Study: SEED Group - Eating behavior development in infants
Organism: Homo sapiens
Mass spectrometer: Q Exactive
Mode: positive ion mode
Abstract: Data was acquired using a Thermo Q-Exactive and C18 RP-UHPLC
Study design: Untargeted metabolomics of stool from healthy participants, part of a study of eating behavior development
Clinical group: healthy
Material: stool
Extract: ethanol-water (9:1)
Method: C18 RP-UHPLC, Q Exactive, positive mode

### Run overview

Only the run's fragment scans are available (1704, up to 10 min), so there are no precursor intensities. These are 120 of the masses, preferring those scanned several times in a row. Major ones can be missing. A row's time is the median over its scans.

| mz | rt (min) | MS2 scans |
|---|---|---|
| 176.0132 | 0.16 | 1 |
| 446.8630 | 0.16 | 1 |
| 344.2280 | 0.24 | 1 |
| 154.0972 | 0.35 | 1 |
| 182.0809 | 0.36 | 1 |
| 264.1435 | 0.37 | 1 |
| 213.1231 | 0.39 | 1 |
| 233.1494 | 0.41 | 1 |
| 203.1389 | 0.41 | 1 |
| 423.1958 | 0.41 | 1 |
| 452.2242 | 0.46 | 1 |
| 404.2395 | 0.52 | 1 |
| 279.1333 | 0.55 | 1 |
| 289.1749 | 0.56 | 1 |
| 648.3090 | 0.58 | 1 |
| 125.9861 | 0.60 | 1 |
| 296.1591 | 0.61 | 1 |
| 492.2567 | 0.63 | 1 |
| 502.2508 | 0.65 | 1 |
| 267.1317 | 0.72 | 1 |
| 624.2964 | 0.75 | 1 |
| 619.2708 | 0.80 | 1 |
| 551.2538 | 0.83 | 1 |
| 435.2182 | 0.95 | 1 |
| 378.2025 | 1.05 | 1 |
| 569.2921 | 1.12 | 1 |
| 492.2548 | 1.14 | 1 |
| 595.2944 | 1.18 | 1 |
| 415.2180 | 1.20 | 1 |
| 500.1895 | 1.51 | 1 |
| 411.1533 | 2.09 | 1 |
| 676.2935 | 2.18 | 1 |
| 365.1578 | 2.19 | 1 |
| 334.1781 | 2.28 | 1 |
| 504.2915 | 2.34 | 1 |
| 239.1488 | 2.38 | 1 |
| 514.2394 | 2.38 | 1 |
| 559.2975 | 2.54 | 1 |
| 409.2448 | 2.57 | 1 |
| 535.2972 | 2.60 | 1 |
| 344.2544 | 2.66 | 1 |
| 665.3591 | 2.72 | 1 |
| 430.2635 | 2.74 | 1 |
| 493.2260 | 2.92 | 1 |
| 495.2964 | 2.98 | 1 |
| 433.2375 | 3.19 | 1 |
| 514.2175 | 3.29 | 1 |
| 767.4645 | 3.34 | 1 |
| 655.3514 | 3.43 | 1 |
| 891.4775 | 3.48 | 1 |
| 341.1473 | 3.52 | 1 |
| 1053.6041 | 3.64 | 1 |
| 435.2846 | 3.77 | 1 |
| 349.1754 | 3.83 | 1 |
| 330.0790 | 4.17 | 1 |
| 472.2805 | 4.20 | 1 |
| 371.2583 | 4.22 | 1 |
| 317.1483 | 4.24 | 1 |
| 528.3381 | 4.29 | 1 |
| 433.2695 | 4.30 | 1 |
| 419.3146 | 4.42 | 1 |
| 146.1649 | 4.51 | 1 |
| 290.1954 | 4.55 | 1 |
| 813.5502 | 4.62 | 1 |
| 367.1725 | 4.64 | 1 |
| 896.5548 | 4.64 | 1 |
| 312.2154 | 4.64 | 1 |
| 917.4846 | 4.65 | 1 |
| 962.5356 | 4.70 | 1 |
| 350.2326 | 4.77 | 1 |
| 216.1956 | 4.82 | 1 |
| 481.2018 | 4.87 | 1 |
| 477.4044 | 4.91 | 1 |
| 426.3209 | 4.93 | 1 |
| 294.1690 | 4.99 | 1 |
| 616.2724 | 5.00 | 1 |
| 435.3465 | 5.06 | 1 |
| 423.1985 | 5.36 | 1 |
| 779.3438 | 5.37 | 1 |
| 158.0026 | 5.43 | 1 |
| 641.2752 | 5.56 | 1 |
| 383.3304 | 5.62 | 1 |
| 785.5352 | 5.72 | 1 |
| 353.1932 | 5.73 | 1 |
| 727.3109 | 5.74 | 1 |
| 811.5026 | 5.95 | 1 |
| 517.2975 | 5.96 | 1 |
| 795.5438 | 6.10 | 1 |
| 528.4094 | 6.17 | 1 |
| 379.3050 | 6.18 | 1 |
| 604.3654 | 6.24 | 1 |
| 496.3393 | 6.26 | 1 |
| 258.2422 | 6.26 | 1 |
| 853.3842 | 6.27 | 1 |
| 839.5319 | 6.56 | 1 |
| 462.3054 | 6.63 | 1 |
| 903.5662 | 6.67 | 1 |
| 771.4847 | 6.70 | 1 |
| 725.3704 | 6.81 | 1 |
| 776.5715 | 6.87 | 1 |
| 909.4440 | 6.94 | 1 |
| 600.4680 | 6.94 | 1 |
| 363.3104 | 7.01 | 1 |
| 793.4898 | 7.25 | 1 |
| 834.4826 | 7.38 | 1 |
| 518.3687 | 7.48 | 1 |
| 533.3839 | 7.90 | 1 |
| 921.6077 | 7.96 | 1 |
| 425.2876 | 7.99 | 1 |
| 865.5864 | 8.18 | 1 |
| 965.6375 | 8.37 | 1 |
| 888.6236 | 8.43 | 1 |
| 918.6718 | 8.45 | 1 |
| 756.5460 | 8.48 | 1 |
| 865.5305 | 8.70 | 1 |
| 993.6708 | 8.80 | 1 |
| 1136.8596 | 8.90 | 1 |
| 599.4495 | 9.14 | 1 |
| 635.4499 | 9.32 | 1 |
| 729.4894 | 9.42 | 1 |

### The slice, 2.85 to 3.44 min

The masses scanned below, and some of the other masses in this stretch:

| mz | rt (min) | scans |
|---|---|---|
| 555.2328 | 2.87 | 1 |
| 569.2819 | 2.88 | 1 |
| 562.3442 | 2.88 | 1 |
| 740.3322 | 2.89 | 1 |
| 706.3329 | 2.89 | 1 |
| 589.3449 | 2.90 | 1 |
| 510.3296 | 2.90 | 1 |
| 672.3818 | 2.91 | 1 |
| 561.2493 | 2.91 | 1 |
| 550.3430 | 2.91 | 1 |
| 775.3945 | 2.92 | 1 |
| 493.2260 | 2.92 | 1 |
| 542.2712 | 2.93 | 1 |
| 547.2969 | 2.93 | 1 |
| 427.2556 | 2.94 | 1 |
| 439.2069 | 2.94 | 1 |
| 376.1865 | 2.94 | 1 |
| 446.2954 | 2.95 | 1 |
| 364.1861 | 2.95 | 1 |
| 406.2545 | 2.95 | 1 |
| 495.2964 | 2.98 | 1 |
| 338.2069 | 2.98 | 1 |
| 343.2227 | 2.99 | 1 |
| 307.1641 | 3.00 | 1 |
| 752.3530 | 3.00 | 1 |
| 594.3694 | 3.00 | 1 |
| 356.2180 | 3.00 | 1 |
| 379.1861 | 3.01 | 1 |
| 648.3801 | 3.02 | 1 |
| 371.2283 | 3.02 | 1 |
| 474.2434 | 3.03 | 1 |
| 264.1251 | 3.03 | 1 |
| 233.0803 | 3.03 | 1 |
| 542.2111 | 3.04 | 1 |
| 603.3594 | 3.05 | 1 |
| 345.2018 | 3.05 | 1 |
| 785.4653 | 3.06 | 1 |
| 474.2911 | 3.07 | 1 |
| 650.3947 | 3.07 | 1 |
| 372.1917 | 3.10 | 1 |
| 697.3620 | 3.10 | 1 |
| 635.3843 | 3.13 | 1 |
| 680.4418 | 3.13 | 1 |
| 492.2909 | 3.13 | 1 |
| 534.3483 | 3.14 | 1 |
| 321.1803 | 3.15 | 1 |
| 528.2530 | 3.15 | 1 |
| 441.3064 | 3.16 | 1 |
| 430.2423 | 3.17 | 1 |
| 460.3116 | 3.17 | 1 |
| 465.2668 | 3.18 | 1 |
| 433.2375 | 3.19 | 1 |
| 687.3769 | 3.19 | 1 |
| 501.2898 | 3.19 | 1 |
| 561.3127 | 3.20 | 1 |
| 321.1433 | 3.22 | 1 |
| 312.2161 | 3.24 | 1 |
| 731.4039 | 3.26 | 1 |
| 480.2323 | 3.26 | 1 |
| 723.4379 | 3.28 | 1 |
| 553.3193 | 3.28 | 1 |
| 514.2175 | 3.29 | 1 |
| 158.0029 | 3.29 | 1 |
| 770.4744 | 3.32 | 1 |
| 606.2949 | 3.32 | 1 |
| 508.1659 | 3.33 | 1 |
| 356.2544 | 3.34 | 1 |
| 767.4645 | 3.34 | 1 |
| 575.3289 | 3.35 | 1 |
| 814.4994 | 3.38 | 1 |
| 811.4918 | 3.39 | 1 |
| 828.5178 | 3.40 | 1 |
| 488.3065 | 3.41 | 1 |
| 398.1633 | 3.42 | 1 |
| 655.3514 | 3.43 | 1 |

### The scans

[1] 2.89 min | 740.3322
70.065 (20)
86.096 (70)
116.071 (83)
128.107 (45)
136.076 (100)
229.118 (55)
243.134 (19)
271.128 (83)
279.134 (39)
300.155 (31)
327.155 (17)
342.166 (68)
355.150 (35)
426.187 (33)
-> By mass alone: 136.076 C8H10NO+, 128.107 C7H14NO+, 116.071 C5H10NO2+, 86.096 C5H12N+, 70.065 C4H8N+. Possible markers: 136.076 (tyrosine immonium), 86.096 (leucine or isoleucine immonium), 70.065 (proline immonium). Ranked ion formulas (unconfirmed): C45H46N3O7+, score 0.09. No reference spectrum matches.

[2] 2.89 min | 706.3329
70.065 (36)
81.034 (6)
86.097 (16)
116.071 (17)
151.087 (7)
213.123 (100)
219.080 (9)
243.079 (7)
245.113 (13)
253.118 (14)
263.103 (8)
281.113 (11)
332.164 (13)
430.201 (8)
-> By mass alone: 151.087 C8H11N2O+, 116.071 C5H10NO2+, 86.097 C5H12N+, 81.034 C5H5O+, 70.065 C4H8N+. Possible markers: 86.097 (leucine or isoleucine immonium), 70.065 (proline immonium). Ranked ion formulas (unconfirmed): C36H49N3NaO10+, score 0.12. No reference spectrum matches.

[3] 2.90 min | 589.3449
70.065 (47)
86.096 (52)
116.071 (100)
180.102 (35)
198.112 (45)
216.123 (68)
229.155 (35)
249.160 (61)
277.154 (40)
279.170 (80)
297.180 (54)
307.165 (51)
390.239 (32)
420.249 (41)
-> By mass alone: 116.071 C5H10NO2+, 86.096 C5H12N+, 70.065 C4H8N+. Possible markers: 86.096 (leucine or isoleucine immonium), 70.065 (proline immonium). Formula: undetermined. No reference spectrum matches.

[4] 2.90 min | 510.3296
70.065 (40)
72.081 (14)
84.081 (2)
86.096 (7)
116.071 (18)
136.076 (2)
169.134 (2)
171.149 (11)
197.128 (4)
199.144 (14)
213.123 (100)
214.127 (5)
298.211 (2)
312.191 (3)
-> [M+H]+ of C25H43N5O6; a weak lead is CC(C)C(N)C(=O)NC(C(=O)NC(C(=O)N1CCCC1C(=O)N1CCCC1C(=O)O)C(C)C)C(C)C or something close to it. Estimated probability 0.66.
Peak formulas, by exact mass:
- 70.065 = C4H8N+
- 72.081 = C4H10N+
- 86.096 = C5H12N+
- 116.071 = C5H10NO2+
- 171.149 = C9H19N2O+
- 199.144 = C10H19N2O2+
- 213.123 = C10H17N2O3+

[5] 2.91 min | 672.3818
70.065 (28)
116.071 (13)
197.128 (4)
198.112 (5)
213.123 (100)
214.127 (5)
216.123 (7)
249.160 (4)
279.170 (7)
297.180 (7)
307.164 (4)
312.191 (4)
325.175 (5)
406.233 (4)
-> Ranked ion formulas (unconfirmed): C34H55N3NaO9+, score 0.58. Top candidate: [M+Na]+ of C34H55N3O9. Assuming C34H55N3NaO9+: peaks explained: 325.175 C16H25N2O5+, 312.191 C15H26N3O4+, 297.180 C15H25N2O4+, 279.170 C15H23N2O3+, 249.160 C14H21N2O2+, 216.123 C10H18NO4+, 213.123 C10H17N2O3+, 198.112 C10H16NO3+, 116.071 C5H10NO2+, 70.065 C4H8N+. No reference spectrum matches.

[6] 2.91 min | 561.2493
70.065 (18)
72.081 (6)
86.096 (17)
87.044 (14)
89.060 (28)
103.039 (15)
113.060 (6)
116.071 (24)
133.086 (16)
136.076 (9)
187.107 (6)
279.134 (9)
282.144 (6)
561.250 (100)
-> By mass alone: 136.076 C8H10NO+, 116.071 C5H10NO2+, 113.060 C6H9O2+, 103.039 C4H7O3+, 89.060 C4H9O2+, 87.044 C4H7O2+, 86.096 C5H12N+, 72.081 C4H10N+, 70.065 C4H8N+. Possible markers: 136.076 (tyrosine immonium), 89.060 (polyethylene glycol unit), 86.096 (leucine or isoleucine immonium). Ranked ion formulas (unconfirmed): C21H41N2O15+, score 0.35. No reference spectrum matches.

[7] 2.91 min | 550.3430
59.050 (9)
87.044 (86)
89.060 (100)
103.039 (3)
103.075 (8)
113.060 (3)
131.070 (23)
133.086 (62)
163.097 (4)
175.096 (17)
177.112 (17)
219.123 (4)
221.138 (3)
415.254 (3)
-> Ion C23H52NO13+, likely [M+NH4]+ of C23H48O13; structure open. Estimated probability 0.88.
Peak formulas, by exact mass:
- 59.050 = C3H7O+
- 87.044 = C4H7O2+
- 89.060 = C4H9O2+
- 103.075 = C5H11O2+
- 131.070 = C6H11O3+
- 175.096 = C8H15O4+
- 177.112 = C8H17O4+
- 219.123 = C10H19O5+

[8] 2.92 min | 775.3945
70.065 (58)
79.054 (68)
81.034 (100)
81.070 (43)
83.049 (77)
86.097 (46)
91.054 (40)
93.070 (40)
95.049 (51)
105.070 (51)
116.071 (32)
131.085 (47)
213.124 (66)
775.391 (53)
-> By mass alone: 131.085 C10H11+, 116.071 C5H10NO2+, 105.070 C8H9+, 95.049 C6H7O+, 93.070 C7H9+, 91.054 C7H7+, 86.097 C5H12N+, 83.049 C5H7O+, 81.070 C6H9+, 81.034 C5H5O+, 79.054 C6H7+, 70.065 C4H8N+. Possible markers: 91.054 (benzyl or tropylium), 86.097 (leucine or isoleucine immonium), 70.065 (proline immonium). Formula: undetermined. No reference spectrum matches.

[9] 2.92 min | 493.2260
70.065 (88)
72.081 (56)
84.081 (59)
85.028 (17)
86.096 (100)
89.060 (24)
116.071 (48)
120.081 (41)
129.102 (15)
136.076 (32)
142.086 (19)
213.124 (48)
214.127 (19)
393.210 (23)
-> By mass alone: 142.086 C7H12NO2+, 136.076 C8H10NO+, 129.102 C6H13N2O+, 120.081 C8H10N+, 116.071 C5H10NO2+, 89.060 C4H9O2+, 86.096 C5H12N+, 85.028 C4H5O2+, 84.081 C5H10N+, 72.081 C4H10N+, 70.065 C4H8N+. Possible markers: 136.076 (tyrosine immonium), 120.081 (phenylalanine immonium), 89.060 (polyethylene glycol unit). Ranked ion formulas (unconfirmed): C27H33N4O3S+, score 0.10. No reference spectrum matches.

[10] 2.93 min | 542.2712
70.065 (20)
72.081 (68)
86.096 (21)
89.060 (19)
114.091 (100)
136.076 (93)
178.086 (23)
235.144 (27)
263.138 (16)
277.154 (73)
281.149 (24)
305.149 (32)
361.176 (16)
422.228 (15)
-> Ion C25H40N3O10+, likely [M+H]+ of C25H39N3O10; structure open. Estimated probability 0.90.
Peak formulas, by exact mass:
- 70.065 = C4H8N+
- 72.081 = C4H10N+
- 86.096 = C5H12N+
- 89.060 = C4H9O2+
- 114.091 = C6H12NO+
- 136.076 = C8H10NO+
- 178.086 = C10H12NO2+
- 235.144 = C13H19N2O2+
- 263.138 = C14H19N2O3+
- 277.154 = C15H21N2O3+
- 281.149 = C14H21N2O4+
- 305.149 = C16H21N2O4+
- 361.176 = C19H25N2O5+
- 422.228 = C21H32N3O6+
Possible structures for C25H39N3O10 [M+H]+ (probability):
- CC(C)C(NC(=O)C(Cc1ccc(O)cc1)NC(=O)C(NC1OC(CO)C(O)C(O)C1O)C(C)C)C(=O)O (in silico) 0.15
- other 0.85

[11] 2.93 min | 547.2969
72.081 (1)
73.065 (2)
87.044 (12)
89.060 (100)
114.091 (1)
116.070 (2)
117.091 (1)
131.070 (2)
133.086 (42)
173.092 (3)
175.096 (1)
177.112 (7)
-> By mass alone: 89.060 C4H9O2+, 87.044 C4H7O2+. Possible markers: 89.060 (polyethylene glycol unit). Ranked ion formulas (unconfirmed): C24H43N4O10+, score 0.25. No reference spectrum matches.

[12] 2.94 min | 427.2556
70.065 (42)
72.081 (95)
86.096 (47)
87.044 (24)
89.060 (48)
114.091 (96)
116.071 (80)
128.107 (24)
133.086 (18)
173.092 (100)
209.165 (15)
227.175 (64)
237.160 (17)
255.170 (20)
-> Ion C20H35N4O6+, likely [M+H]+ of C20H34N4O6; structure open. Estimated probability 0.99. Class: Polypeptides.
Peak formulas, by exact mass:
- 70.065 = C4H8N+
- 72.081 = C4H10N+
- 86.096 = C5H12N+
- 87.044 = C4H7O2+
- 89.060 = C4H9O2+
- 114.091 = C6H12NO+
- 116.071 = C5H10NO2+
- 128.107 = C7H14NO+
- 173.092 = C7H13N2O3+
- 209.165 = C12H21N2O+
- 227.175 = C12H23N2O2+
- 237.160 = C13H21N2O2+
- 255.170 = C13H23N2O3+

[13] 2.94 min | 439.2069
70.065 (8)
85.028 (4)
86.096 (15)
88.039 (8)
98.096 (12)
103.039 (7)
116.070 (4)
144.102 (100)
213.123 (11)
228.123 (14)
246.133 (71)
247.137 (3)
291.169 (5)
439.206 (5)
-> Ion C21H31N2O8+, likely [M+H]+ of C21H30N2O8; structure open. Estimated probability 0.76.
Peak formulas, by exact mass:
- 70.065 = C4H8N+
- 85.028 = C4H5O2+
- 86.096 = C5H12N+
- 88.039 = C3H6NO2+
- 98.096 = C6H12N+
- 103.039 = C4H7O3+
- 144.102 = C7H14NO2+
- 213.123 = C10H17N2O3+
- 228.123 = C11H18NO4+
- 246.133 = C11H20NO5+
- 291.169 = C16H23N2O3+
- 439.206 = C21H31N2O8+ precursor

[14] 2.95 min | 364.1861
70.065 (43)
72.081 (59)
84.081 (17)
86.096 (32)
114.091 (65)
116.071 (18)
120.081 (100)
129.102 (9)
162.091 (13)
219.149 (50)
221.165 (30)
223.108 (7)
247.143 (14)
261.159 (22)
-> Ion C18H26N3O5+, likely [M+H]+ of C18H25N3O5; structure open. Estimated probability 0.97.
Peak formulas, by exact mass:
- 70.065 = C4H8N+
- 72.081 = C4H10N+
- 84.081 = C5H10N+
- 86.096 = C5H12N+
- 114.091 = C6H12NO+
- 116.071 = C5H10NO2+
- 120.081 = C8H10N+
- 129.102 = C6H13N2O+
- 162.091 = C10H12NO+
- 219.149 = C13H19N2O+
- 221.165 = C13H21N2O+
- 223.108 = C11H15N2O3+
- 247.143 = C14H19N2O2+
- 261.159 = C15H21N2O2+

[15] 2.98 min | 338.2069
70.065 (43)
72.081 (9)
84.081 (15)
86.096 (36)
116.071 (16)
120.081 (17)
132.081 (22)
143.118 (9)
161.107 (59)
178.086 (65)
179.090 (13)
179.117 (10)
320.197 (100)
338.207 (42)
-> Best ion formula, uncertain: C17H28N3O4+. Estimated probability 0.83.
Peak formulas, by exact mass:
- 70.065 = C4H8N+
- 72.081 = C4H10N+
- 84.081 = C5H10N+
- 86.096 = C5H12N+
- 116.071 = C5H10NO2+
- 120.081 = C8H10N+
- 132.081 = C9H10N+
- 143.118 = C7H15N2O+
- 161.107 = C10H13N2+
- 178.086 = C10H12NO2+
- 179.117 = C10H15N2O+
- 320.197 = C17H26N3O3+ (H2O lost)
- 338.207 = C17H28N3O4+ precursor

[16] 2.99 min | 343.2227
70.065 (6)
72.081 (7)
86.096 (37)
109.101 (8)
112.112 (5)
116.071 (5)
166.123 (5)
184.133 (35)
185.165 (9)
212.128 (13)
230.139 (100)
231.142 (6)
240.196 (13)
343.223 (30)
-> Ion C17H31N2O5+, likely [M+H]+ of C17H30N2O5; structure open. Estimated probability 0.78. Class: Carboxylic acids and derivatives.
Peak formulas, by exact mass:
- 70.065 = C4H8N+
- 72.081 = C4H10N+
- 86.096 = C5H12N+
- 109.101 = C8H13+
- 112.112 = C7H14N+
- 116.071 = C5H10NO2+
- 166.123 = C10H16NO+
- 184.133 = C10H18NO2+
- 185.165 = C10H21N2O+
- 212.128 = C11H18NO3+
- 230.139 = C11H20NO4+
- 240.196 = C14H26NO2+
- 343.223 = C17H31N2O5+ precursor

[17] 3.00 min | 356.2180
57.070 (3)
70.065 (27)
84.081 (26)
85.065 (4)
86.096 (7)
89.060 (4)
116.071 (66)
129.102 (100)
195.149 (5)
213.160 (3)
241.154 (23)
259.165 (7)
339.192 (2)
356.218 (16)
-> Ion C17H30N3O5+, likely [M+H]+ of C17H29N3O5; structure open. Estimated probability 1.00. Class: Carboxylic acids and derivatives.
Peak formulas, by exact mass:
- 70.065 = C4H8N+
- 84.081 = C5H10N+
- 86.096 = C5H12N+
- 116.071 = C5H10NO2+
- 129.102 = C6H13N2O+
- 195.149 = C11H19N2O+
- 241.154 = C12H21N2O3+
- 259.165 = C12H23N2O4+ (C5H7NO lost)
- 356.218 = C17H30N3O5+ precursor

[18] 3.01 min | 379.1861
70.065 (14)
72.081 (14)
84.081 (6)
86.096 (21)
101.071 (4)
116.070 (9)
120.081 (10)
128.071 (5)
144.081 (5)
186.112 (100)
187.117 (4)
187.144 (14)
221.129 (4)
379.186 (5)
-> Best ion formula, uncertain: C19H27N2O6+. Estimated probability 0.58. Class: Carboxylic acids and derivatives.
Peak formulas, by exact mass:
- 70.065 = C4H8N+
- 72.081 = C4H10N+
- 84.081 = C5H10N+
- 86.096 = C5H12N+
- 116.070 = C5H10NO2+
- 120.081 = C8H10N+
- 128.071 = C6H10NO2+
- 144.081 = C10H10N+
- 186.112 = C9H16NO3+
- 187.144 = C9H19N2O2+
- 221.129 = C12H17N2O2+
- 379.186 = C19H27N2O6+ precursor
Possible structures for C19H26N2O6 [M+H]+ (probability):
- CCC(C)C(=O)NC(CCC(=O)O)C(=O)NC(Cc1ccccc1)C(=O)O 0.21
- CC(C)CC(NC(=O)C(=O)C(C)O)C(=O)NC(Cc1ccccc1)C(=O)O (in silico) 0.03
- other 0.76

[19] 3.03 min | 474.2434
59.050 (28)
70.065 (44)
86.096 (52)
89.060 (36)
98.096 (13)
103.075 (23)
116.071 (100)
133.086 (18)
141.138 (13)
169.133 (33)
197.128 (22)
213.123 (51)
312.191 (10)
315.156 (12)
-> Ion C21H36N3O9+, likely [M+H]+ of C21H35N3O9; structure open. Estimated probability 0.94.
Peak formulas, by exact mass:
- 59.050 = C3H7O+
- 70.065 = C4H8N+
- 86.096 = C5H12N+
- 89.060 = C4H9O2+
- 98.096 = C6H12N+
- 103.075 = C5H11O2+
- 116.071 = C5H10NO2+
- 141.138 = C8H17N2+
- 169.133 = C9H17N2O+
- 197.128 = C10H17N2O2+
- 213.123 = C10H17N2O3+
- 312.191 = C15H26N3O4+
- 315.156 = C14H23N2O6+

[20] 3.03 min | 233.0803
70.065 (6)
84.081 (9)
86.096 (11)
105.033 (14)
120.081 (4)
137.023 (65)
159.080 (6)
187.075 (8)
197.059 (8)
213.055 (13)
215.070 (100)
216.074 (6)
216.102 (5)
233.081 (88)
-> Formula only (level 4): C13H12O4, [M+H]+.
Peak formulas, by exact mass:
- 105.033 = C7H5O+
- 137.023 = C7H5O3+ (C6H8O lost)
- 159.080 = C11H11O+ (C2H2O3 lost)
- 187.075 = C12H11O2+ (CH2O2 lost)
- 197.059 = C13H9O2+ (2 H2O lost)
- 215.070 = C13H11O3+ (H2O lost)
- 233.081 = C13H13O4+ precursor

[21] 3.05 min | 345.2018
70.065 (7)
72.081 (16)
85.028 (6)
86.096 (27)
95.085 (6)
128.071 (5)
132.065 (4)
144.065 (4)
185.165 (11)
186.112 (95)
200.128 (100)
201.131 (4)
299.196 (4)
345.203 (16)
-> Ion C16H29N2O6+, likely [M+H]+ of C16H28N2O6; structure open. Estimated probability 1.00. Class: Carboxylic acids and derivatives.
Peak formulas, by exact mass:
- 70.065 = C4H8N+
- 72.081 = C4H10N+
- 85.028 = C4H5O2+
- 86.096 = C5H12N+
- 95.085 = C7H11+
- 128.071 = C6H10NO2+
- 132.065 = C5H10NO3+
- 185.165 = C10H21N2O+
- 186.112 = C9H16NO3+
- 200.128 = C10H18NO3+
- 345.203 = C16H29N2O6+ precursor

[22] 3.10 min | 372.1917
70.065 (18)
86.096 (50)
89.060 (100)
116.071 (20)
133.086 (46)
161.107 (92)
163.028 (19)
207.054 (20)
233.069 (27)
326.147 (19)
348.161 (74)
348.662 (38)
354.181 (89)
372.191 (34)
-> Ion C20H26N3O4+, likely [M+H]+ of C20H25N3O4; structure open. Estimated probability 0.73.
Peak formulas, by exact mass:
- 70.065 = C4H8N+
- 86.096 = C5H12N+
- 116.071 = C5H10NO2+
- 161.107 = C10H13N2+
- 354.181 = C20H24N3O3+ (H2O lost)
- 372.191 = C20H26N3O4+ precursor

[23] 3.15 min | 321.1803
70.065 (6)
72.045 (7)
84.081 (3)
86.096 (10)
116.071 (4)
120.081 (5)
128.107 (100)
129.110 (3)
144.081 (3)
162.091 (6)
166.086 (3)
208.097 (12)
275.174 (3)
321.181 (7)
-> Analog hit: H-Leu-Phe-OH | CC(C)CC(N)C(=O)NC(Cc1ccccc1)C(=O)O | [M+H]+ | delta +42.0106 | +C2H2O. Likely C17H24N2O4, observed as [M+H]+. Treat the relationship as a lead only.
Peak formulas, by exact mass:
- 70.065 = C4H8N+
- 84.081 = C5H10N+
- 86.096 = C5H12N+
- 116.071 = C5H10NO2+
- 120.081 = C8H10N+
- 128.107 = C7H14NO+
- 162.091 = C10H12NO+
- 166.086 = C9H12NO2+
- 208.097 = C11H14NO3+
- 321.181 = C17H25N2O4+ precursor

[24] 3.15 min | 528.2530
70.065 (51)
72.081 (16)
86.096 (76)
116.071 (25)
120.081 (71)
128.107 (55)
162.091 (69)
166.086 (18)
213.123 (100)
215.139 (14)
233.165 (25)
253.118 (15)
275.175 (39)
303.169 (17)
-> Ion C24H38N3O10+, likely [M+H]+ of C24H37N3O10; structure open. Estimated probability 0.96.
Peak formulas, by exact mass:
- 70.065 = C4H8N+
- 72.081 = C4H10N+
- 86.096 = C5H12N+
- 116.071 = C5H10NO2+
- 120.081 = C8H10N+
- 128.107 = C7H14NO+
- 162.091 = C10H12NO+
- 166.086 = C9H12NO2+
- 213.123 = C10H17N2O3+
- 215.139 = C10H19N2O3+
- 233.165 = C14H21N2O+
- 253.118 = C12H17N2O4+
- 275.175 = C16H23N2O2+
- 303.169 = C17H23N2O3+

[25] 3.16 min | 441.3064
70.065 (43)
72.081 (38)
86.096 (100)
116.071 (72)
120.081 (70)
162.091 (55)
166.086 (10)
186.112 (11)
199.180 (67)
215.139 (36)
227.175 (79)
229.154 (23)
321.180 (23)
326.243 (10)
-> Ion C22H41N4O5+, likely [M+H]+ of C22H40N4O5; structure open. Estimated probability 0.95.
Peak formulas, by exact mass:
- 70.065 = C4H8N+
- 72.081 = C4H10N+
- 86.096 = C5H12N+
- 116.071 = C5H10NO2+
- 120.081 = C8H10N+
- 162.091 = C10H12NO+
- 166.086 = C9H12NO2+
- 186.112 = C9H16NO3+
- 199.180 = C11H23N2O+
- 215.139 = C10H19N2O3+
- 227.175 = C12H23N2O2+
- 229.154 = C11H21N2O3+
- 326.243 = C17H32N3O3+

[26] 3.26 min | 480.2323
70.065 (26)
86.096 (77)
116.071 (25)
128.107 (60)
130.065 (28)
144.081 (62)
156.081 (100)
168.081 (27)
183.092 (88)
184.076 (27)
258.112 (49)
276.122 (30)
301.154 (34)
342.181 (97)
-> Ion C23H34N3O8+, likely [M+H]+ of C23H33N3O8; structure open. Estimated probability 0.93. Class: Carboxylic acids and derivatives.
Peak formulas, by exact mass:
- 70.065 = C4H8N+
- 86.096 = C5H12N+
- 116.071 = C5H10NO2+
- 128.107 = C7H14NO+
- 130.065 = C9H8N+
- 144.081 = C10H10N+
- 156.081 = C11H10N+
- 168.081 = C12H10N+
- 183.092 = C12H11N2+
- 184.076 = C12H10NO+
- 258.112 = C15H16NO3+
- 276.122 = C15H18NO4+
- 301.154 = C17H21N2O3+
- 342.181 = C19H24N3O3+

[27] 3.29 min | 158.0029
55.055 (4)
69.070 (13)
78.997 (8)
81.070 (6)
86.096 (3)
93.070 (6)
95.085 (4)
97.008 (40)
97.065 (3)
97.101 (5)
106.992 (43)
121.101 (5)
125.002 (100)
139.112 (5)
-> Formula: undetermined. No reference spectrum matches.

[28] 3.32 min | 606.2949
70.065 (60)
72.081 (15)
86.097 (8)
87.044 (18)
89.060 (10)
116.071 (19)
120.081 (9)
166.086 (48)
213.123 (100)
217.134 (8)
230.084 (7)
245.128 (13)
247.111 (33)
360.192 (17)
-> Ion C29H44N5O7S+, likely [M+H]+ of C29H43N5O7S; structure open. Estimated probability 0.80. Class: Polypeptides.
Peak formulas, by exact mass:
- 70.065 = C4H8N+
- 72.081 = C4H10N+
- 86.097 = C5H12N+
- 87.044 = C4H7O2+
- 116.071 = C5H10NO2+
- 120.081 = C8H10N+
- 166.086 = C9H12NO2+
- 213.123 = C10H17N2O3+
- 217.134 = C13H17N2O+
- 230.084 = C10H16NO3S+
- 245.128 = C14H17N2O2+

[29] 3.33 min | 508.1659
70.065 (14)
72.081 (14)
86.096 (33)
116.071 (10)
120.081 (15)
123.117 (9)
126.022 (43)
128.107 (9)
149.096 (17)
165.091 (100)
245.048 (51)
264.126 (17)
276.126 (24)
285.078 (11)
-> Ion C21H34NO9S2+, likely [M+H]+ of C21H33NO9S2; structure open. Estimated probability 0.89.
Peak formulas, by exact mass:
- 70.065 = C4H8N+
- 72.081 = C4H10N+
- 86.096 = C5H12N+
- 116.071 = C5H10NO2+
- 120.081 = C8H10N+
- 123.117 = C9H15+
- 126.022 = C2H8NO3S+
- 128.107 = C7H14NO+
- 149.096 = C10H13O+
- 165.091 = C10H13O2+
- 245.048 = C10H13O5S+
- 264.126 = C11H22NO4S+
- 276.126 = C12H22NO4S+
- 285.078 = C13H17O5S+
Possible structures for C21H33NO9S2 [M+H]+ (probability):
- Cc1c(C)c2c(c(C)c1OS(=O)(=O)O)CCC(C)(CCCC(C)C(=O)NCCS(=O)(=O)O)O2 (in silico) 0.17
- CC(=CCc1c(C)c(OS(=O)(=O)O)c(C)c(C)c1O)CCCC(C)C(=O)NCCS(=O)(=O)O (in silico) 0.03
- other 0.80

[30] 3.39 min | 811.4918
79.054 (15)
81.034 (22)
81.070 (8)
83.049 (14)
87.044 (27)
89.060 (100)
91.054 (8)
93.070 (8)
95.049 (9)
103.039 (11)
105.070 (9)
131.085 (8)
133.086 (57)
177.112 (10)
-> Best ion formula, uncertain: C36H75O19+. Estimated probability 0.70. Class: Organooxygen compounds. This scan alone may not settle the call.
Peak formulas, by exact mass:
- 79.054 = C6H7+
- 81.034 = C5H5O+
- 81.070 = C6H9+
- 83.049 = C5H7O+
- 87.044 = C4H7O2+
- 89.060 = C4H9O2+
- 91.054 = C7H7+
- 93.070 = C7H9+
- 95.049 = C6H7O+
- 103.039 = C4H7O3+
- 105.070 = C8H9+
- 131.085 = C10H11+
- 177.112 = C8H17O4+
Possible structures for C36H74O19 [M+H]+ (probability):
- OCCOCCOCCOCCOCCOCCOCCOCCOCCOCCOCCOCCOCCOCCOCCOCCOCCOCCO 0.28
- other 0.72

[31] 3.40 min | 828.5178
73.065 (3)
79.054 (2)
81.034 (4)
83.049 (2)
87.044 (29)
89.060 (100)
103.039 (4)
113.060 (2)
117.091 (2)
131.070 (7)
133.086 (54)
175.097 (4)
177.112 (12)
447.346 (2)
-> [M+NH4]+ of C36H74O19; best candidate, uncertain: OCCOCCOCCOCCOCCOCCOCCOCCOCCOCCOCCOCCOCCOCCOCCOCCOCCOCCO. Estimated probability 0.70. Class: Organooxygen compounds.
Peak formulas, by exact mass:
- 87.044 = C4H7O2+
- 89.060 = C4H9O2+
- 103.039 = C4H7O3+
- 131.070 = C6H11O3+
- 177.112 = C8H17O4+
Possible structures for C36H74O19 [M+NH4]+ (probability):
- OCCOCCOCCOCCOCCOCCOCCOCCOCCOCCOCCOCCOCCOCCOCCOCCOCCOCCO 0.70
- other 0.30

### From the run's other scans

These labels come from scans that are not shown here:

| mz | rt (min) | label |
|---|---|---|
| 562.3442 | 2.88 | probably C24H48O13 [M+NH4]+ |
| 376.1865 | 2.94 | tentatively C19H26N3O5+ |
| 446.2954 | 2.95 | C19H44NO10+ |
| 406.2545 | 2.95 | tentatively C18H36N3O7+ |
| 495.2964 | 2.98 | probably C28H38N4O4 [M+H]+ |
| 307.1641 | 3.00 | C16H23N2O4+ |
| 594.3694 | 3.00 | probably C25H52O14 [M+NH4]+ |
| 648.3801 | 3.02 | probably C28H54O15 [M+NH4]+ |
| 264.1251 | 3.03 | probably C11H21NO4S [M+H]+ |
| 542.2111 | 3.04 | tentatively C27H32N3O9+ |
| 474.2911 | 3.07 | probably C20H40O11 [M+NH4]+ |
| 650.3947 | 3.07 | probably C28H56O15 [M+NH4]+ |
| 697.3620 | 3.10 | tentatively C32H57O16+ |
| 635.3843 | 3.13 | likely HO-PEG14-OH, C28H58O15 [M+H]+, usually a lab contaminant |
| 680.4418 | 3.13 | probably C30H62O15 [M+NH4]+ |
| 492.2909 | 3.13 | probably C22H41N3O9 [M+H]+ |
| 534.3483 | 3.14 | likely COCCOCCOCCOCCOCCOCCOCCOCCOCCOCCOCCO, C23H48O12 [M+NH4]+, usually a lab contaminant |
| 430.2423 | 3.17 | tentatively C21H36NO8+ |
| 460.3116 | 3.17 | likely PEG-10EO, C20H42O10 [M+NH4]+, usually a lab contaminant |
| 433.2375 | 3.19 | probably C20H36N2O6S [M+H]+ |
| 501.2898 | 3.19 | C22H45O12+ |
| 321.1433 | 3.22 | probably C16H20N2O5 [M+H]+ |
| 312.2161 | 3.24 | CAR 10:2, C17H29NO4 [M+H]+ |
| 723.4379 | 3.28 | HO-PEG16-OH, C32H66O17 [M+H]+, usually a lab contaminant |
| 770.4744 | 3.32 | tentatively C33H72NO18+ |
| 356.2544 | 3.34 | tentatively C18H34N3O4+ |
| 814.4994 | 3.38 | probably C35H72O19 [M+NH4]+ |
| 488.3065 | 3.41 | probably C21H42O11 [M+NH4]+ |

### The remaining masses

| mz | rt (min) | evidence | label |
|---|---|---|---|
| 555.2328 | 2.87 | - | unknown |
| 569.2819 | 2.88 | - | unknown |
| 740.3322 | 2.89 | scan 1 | unknown |
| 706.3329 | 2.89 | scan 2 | unknown |
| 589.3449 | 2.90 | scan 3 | unknown |
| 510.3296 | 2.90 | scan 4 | tentatively CC(C)C(N)C(=O)NC(C(=O)NC(C(=O)N1CCCC1C(=O)N1CCCC1C(=O)O)C(C)C)C(C)C or an isomer, C25H43N5O6 [M+H]+ |
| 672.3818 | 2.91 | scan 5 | unknown |
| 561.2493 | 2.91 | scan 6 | unknown |
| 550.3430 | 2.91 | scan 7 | probably C23H48O13 [M+NH4]+ |
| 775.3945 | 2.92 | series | likely a PEG-type polymer or detergent, in a series with steps of C2H4O |
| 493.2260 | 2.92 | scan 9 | unknown |
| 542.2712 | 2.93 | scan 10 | probably C25H39N3O10 [M+H]+ |
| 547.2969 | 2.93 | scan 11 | unknown |
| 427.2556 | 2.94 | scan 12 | probably C20H34N4O6 [M+H]+ |
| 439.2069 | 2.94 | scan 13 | probably C21H30N2O8 [M+H]+ |
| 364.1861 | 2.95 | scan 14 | probably C18H25N3O5 [M+H]+ |
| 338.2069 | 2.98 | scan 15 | tentatively C17H28N3O4+ |
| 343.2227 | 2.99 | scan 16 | probably C17H30N2O5 [M+H]+ |
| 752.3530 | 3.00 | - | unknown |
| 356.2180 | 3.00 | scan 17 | probably C17H29N3O5 [M+H]+ |
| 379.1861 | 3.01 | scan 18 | tentatively C19H27N2O6+ |
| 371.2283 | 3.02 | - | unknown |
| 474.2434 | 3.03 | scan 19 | probably C21H35N3O9 [M+H]+ |
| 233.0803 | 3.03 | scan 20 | probably C13H12O4 [M+H]+ |
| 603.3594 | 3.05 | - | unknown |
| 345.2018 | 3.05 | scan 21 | probably C16H28N2O6 [M+H]+ |
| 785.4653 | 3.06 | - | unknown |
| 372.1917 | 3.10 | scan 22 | probably C20H25N3O4 [M+H]+ |
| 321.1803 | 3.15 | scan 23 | probably C17H24N2O4 [M+H]+ |
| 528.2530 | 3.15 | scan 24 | probably C24H37N3O10 [M+H]+ |
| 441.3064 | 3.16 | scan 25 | probably C22H40N4O5 [M+H]+ |
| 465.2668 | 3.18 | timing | probably [M+Na]+ of the molecule that gives 460.3116 (likely PEG-10EO), usually a lab contaminant |
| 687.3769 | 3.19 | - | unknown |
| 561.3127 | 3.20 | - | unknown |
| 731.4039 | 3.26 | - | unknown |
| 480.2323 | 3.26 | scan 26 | probably C23H33N3O8 [M+H]+ |
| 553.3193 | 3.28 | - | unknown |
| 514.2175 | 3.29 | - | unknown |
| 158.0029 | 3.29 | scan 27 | unknown |
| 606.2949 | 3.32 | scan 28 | probably C29H43N5O7S [M+H]+ |
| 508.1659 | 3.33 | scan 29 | probably C21H33NO9S2 [M+H]+ |
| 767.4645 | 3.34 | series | likely a PEG-type polymer or detergent, in a series with steps of C2H4O |
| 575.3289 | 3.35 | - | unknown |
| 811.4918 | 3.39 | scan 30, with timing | probably [M+H]+ of the molecule that gives 828.5178 (C36H74O19), usually a lab contaminant |
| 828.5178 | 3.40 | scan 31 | tentatively OCCOCCOCCOCCOCCOCCOCCOCCOCCOCCOCCOCCOCCOCCOCCOCCOCCOCCO, C36H74O19 [M+NH4]+, usually a lab contaminant |
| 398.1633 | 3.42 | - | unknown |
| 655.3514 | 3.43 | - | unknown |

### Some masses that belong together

- At 3.17 min, 2 masses probably come from one molecule, likely PEG-10EO (C20H42O10), usually a lab contaminant: 460.3116 [M+NH4]+ and 465.2668 [M+Na]+.
- At 3.40 min, 2 masses probably come from one molecule, tentatively OCCOCCOCCOCCOCCOCCOCCOCCOCCOCCOCCOCCOCCOCCOCCOCCOCCOCCO (C36H74O19), usually a lab contaminant: 828.5178 [M+NH4]+ and 811.4918 [M+H]+.